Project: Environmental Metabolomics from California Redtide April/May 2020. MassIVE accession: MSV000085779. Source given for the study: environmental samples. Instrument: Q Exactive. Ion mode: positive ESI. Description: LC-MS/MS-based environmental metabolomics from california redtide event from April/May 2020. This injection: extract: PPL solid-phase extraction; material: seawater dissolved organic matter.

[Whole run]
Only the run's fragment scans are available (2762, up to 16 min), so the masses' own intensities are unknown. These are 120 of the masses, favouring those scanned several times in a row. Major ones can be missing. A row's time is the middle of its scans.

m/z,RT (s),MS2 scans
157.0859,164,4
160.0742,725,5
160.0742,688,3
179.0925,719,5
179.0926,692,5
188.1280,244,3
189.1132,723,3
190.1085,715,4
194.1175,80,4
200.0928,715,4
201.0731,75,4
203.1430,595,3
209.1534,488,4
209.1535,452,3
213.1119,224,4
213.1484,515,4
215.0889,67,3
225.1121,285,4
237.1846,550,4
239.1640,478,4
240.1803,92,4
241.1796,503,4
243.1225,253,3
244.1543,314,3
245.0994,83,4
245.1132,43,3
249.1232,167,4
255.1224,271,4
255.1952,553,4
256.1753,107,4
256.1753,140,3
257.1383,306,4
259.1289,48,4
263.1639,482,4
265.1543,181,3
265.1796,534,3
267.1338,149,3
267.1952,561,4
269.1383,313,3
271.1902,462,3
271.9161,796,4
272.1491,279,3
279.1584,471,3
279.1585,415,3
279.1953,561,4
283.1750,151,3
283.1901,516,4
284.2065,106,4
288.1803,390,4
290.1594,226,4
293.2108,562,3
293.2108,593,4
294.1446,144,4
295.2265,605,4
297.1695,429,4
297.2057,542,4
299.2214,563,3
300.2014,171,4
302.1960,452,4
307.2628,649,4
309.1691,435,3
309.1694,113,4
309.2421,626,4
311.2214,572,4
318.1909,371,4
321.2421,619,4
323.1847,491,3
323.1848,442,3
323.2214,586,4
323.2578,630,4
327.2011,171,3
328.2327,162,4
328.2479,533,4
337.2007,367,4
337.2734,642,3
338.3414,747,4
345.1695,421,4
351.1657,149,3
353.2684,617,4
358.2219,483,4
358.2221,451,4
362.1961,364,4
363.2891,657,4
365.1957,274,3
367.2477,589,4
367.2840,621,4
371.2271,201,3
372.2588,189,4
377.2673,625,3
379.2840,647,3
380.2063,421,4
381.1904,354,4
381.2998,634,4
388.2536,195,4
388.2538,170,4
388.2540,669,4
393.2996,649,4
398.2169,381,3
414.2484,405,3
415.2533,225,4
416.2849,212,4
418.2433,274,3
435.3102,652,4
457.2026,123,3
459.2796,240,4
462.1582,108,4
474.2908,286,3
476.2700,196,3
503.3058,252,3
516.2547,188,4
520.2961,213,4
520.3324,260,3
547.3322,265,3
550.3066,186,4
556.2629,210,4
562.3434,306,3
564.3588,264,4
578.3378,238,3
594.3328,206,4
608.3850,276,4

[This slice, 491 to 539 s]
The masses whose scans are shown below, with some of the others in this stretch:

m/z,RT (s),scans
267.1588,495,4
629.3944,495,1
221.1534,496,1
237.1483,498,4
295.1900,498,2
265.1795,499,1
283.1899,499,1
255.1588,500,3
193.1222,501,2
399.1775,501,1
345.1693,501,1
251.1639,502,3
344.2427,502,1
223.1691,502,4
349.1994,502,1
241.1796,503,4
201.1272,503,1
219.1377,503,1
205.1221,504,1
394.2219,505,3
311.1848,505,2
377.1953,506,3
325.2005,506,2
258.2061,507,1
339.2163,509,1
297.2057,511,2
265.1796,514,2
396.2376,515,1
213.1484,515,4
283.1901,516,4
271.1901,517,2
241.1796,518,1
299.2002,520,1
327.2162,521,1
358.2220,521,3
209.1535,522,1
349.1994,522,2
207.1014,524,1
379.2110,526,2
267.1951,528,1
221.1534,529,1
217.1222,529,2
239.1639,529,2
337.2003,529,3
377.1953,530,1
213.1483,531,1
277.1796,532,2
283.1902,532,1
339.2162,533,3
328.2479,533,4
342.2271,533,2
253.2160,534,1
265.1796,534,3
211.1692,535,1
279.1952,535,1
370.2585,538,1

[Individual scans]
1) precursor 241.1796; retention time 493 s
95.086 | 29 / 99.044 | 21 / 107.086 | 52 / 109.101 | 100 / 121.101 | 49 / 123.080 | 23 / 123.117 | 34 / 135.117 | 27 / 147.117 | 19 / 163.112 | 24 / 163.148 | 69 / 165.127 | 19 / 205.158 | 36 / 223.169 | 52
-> C14H25O3+; most likely C14H24O3 as [M+H]+. No structure assigned.

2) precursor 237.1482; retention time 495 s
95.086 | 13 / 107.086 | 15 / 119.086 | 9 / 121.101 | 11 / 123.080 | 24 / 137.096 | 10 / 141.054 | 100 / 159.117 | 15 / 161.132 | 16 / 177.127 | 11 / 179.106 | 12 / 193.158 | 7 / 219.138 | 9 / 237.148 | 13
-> Ion formula C14H21O3+; adduct and structure open.

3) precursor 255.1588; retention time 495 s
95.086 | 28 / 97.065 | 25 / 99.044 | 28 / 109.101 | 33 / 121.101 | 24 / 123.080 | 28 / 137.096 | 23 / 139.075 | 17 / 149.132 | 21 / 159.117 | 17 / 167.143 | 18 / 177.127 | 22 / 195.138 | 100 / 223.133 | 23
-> C14H23O4+; most likely C14H22O4 as [M+H]+. No structure assigned.

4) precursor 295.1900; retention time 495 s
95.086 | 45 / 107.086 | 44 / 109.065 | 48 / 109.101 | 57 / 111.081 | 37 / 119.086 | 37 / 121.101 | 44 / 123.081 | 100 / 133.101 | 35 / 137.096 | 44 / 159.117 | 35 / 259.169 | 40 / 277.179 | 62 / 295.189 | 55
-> Ion formula C17H27O4+; adduct and structure open.

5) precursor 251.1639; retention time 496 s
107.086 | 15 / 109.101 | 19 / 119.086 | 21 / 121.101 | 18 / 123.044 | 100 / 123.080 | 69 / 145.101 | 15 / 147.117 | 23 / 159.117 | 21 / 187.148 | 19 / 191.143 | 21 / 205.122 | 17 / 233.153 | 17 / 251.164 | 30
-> C15H23O3+; most likely C15H22O3 as [M+H]+. No structure assigned.

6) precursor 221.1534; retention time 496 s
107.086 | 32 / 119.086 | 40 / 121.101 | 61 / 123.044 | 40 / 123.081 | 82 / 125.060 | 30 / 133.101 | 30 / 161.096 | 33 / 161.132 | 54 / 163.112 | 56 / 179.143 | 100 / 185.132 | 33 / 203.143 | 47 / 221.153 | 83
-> Ion formula C14H21O2+; adduct and structure open.

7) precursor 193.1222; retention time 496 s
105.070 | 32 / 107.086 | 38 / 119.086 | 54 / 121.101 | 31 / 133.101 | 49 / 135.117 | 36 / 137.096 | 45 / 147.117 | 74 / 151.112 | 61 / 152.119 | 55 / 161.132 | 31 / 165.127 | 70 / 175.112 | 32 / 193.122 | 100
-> Ion formula C12H17O2+; adduct and structure open.

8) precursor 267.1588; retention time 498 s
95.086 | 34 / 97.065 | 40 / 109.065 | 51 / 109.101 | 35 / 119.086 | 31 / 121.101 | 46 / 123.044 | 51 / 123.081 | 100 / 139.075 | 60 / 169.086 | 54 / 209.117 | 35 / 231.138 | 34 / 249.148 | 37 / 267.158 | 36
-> Ion formula C15H23O4+; adduct and structure open.

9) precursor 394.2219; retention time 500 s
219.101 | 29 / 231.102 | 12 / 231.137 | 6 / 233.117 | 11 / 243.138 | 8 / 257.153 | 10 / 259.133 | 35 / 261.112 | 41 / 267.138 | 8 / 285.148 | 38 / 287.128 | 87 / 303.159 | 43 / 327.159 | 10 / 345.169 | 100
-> C21H32NO6+; most likely C21H28O6 as [M+NH4]+. No structure assigned.

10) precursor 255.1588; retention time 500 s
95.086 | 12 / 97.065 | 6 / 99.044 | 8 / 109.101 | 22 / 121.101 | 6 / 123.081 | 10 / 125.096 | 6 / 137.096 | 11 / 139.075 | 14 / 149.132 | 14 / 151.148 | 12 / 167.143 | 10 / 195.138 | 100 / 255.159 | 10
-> C14H23O4+; most likely C14H22O4 as [M+H]+. No structure assigned.

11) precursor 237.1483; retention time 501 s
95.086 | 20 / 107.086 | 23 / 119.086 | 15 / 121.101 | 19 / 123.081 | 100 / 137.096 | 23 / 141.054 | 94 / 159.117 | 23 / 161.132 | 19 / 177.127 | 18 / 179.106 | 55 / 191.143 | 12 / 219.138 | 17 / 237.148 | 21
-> Ion formula C14H21O3+; adduct and structure open.

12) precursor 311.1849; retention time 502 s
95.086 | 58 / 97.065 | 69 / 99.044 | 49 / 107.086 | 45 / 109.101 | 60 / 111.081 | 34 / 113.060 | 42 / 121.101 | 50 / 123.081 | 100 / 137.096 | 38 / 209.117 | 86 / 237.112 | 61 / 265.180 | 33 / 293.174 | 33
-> Tentative composition C17H27O5+.

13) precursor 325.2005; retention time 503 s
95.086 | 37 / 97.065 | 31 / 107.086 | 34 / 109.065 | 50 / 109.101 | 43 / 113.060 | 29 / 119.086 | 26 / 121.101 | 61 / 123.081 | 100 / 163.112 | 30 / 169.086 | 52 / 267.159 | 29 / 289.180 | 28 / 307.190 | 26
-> Ion formula C18H29O5+; adduct and structure open.

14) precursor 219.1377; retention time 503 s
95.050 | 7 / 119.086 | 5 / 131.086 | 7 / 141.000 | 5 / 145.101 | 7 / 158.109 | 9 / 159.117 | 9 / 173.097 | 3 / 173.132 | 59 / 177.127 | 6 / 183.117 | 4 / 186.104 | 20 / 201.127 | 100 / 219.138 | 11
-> Ion formula C14H19O2+; adduct and structure open.

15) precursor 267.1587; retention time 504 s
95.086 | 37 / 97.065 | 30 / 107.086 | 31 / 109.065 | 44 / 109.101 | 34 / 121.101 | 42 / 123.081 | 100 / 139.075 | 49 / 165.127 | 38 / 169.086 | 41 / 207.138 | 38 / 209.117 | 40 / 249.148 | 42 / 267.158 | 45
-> Ion formula C15H23O4+; adduct and structure open.

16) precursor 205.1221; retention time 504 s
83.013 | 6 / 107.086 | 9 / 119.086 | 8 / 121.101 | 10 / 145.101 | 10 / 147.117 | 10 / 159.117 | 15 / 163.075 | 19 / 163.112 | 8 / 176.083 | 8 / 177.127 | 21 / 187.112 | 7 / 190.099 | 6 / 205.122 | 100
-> Ion formula C13H17O2+; adduct and structure open.

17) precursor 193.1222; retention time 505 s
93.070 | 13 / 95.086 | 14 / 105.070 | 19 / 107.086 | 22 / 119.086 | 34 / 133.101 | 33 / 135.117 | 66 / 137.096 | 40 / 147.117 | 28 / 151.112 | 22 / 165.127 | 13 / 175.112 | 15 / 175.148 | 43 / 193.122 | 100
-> Ion formula C12H17O2+; adduct and structure open.

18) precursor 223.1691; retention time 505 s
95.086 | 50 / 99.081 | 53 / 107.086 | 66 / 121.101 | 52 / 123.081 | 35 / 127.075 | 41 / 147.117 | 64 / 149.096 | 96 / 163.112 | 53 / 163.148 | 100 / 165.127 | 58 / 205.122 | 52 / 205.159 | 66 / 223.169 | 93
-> Ion formula C14H23O2+; adduct and structure open.

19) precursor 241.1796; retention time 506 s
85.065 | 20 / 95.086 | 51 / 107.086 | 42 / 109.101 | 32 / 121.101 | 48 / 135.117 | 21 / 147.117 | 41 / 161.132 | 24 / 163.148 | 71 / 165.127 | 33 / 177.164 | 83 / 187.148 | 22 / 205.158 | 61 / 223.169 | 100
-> C14H25O3+; most likely C14H24O3 as [M+H]+. No structure assigned.

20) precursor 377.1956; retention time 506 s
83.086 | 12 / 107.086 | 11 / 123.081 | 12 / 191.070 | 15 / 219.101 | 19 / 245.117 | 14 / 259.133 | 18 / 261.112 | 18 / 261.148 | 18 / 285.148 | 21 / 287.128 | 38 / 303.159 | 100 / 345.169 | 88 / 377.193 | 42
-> Elutes with scan 9, and together they fit one molecule, C21H28O6, as [M+NH4]+ there and [M+H]+ here. The ion is then C21H29O6+.

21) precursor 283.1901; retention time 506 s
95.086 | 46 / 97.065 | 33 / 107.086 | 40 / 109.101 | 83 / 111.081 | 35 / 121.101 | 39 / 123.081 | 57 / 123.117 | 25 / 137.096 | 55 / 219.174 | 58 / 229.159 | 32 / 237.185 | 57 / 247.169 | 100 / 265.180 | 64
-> Ion formula C16H27O4+; adduct and structure open.

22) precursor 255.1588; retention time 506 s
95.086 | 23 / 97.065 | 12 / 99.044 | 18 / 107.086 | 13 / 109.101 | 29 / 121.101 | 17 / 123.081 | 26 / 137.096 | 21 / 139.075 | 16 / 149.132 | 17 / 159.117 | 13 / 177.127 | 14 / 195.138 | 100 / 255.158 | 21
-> C14H23O4+; most likely C14H22O4 as [M+H]+. No structure assigned.

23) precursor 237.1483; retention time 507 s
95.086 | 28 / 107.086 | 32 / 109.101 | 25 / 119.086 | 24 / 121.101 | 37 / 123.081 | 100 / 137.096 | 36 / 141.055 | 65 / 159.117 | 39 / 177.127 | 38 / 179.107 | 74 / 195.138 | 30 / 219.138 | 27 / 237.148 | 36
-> Ion formula C14H21O3+; adduct and structure open.

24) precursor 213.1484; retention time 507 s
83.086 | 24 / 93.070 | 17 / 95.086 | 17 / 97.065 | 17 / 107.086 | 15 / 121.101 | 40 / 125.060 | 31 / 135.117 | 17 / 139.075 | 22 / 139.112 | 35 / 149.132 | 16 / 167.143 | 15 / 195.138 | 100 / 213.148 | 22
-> C12H21O3+; most likely C12H20O3 as [M+H]+. No structure assigned.

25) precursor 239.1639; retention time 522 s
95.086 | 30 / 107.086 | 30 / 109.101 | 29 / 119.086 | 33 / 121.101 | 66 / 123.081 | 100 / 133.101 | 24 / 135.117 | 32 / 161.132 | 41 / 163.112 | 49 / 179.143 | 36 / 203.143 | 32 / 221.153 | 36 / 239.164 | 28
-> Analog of Walleminone (C=C1CC(O)C(O)C(C)C(=O)CC2C1CC2(C)C); mass difference -14.0157, -CH2. Formula C14H22O3, [M+H]+. Treat the relationship as a lead only.

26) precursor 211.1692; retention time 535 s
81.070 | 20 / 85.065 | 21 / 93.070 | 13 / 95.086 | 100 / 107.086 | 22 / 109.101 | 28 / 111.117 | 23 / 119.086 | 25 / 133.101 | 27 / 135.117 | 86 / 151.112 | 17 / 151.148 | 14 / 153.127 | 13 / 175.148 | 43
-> C13H23O2+; most likely C13H22O2 as [M+H]+. No structure assigned.

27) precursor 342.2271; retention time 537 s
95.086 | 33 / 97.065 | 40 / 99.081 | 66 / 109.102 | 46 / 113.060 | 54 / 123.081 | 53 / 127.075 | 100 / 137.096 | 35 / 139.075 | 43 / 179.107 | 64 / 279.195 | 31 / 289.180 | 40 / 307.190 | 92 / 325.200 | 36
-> Ion formula C18H32NO5+; adduct and structure open.

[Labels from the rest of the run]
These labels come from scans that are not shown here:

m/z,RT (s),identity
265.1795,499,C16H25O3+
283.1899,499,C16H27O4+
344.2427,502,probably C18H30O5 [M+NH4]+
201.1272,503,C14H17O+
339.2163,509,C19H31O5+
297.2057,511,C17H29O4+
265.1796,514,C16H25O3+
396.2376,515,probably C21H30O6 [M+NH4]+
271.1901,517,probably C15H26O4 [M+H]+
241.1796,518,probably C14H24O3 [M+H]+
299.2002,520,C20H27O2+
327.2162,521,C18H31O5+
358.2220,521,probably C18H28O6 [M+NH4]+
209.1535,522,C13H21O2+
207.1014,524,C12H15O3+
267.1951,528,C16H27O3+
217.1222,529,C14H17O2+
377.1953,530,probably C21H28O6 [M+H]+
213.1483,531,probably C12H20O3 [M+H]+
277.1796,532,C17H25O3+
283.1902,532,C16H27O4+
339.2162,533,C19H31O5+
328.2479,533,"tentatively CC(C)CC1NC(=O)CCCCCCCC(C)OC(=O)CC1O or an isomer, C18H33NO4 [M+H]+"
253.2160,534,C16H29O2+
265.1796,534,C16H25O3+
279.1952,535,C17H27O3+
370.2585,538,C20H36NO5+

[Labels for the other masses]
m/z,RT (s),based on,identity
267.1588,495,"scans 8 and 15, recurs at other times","C15H23O4+ (perhaps background, or a peak's tail)"
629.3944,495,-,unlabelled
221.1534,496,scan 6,C14H21O2+
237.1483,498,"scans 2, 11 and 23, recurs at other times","C14H21O3+ (perhaps background, or a peak's tail)"
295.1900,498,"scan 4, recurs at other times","C17H27O4+ (perhaps background, or a peak's tail)"
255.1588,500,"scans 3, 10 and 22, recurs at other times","probably C14H22O4 [M+H]+ (perhaps background, or a peak's tail)"
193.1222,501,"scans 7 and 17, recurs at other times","C12H17O2+ (perhaps background, or a peak's tail)"
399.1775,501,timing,probably [M+Na]+ of the molecule that gives 377.1953 (C21H28O6)
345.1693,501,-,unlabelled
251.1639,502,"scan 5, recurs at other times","probably C15H22O3 [M+H]+ (perhaps background, or a peak's tail)"
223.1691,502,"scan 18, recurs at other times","C14H23O2+ (perhaps background, or a peak's tail)"
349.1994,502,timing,probably [M+Na]+ of the molecule that gives 344.2427 (C18H30O5)
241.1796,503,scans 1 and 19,probably C14H24O3 [M+H]+
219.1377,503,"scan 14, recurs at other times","C14H19O2+ (perhaps background, or a peak's tail)"
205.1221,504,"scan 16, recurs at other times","C13H17O2+ (perhaps background, or a peak's tail)"
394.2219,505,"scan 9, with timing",probably [M+NH4]+ of the molecule that gives 377.1953 (C21H28O6)
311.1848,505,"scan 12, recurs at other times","tentatively C17H27O5+ (perhaps background, or a peak's tail)"
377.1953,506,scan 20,probably C21H28O6 [M+H]+
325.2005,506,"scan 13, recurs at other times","C18H29O5+ (perhaps background, or a peak's tail)"
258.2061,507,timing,probably [M+NH4]+ of the molecule that gives 241.1796 (C14H24O3)
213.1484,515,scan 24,probably C12H20O3 [M+H]+
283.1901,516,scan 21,C16H27O4+
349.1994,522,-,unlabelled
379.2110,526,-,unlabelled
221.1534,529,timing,probably [M+H-H2O]+ of the molecule that gives 239.1639 (C14H22O3)
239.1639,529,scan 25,probably C14H22O3 [M+H]+
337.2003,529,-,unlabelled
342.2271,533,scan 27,C18H32NO5+
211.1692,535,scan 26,probably C13H22O2 [M+H]+

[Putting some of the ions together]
- At 502 s, 2 masses probably come from one molecule, C18H30O5: 344.2427 [M+NH4]+ and 349.1994 [M+Na]+.
- At 503 s, 2 masses probably come from one molecule, C14H24O3: 241.1796 [M+H]+ and 258.2061 [M+NH4]+.
- At 506 s, 3 masses probably come from one molecule, C21H28O6: 377.1953 [M+H]+, 399.1775 [M+Na]+ and 394.2219 [M+NH4]+.
- At 529 s, 2 masses probably come from one molecule, C14H22O3: 239.1639 [M+H]+ and 221.1534 [M+H-H2O]+.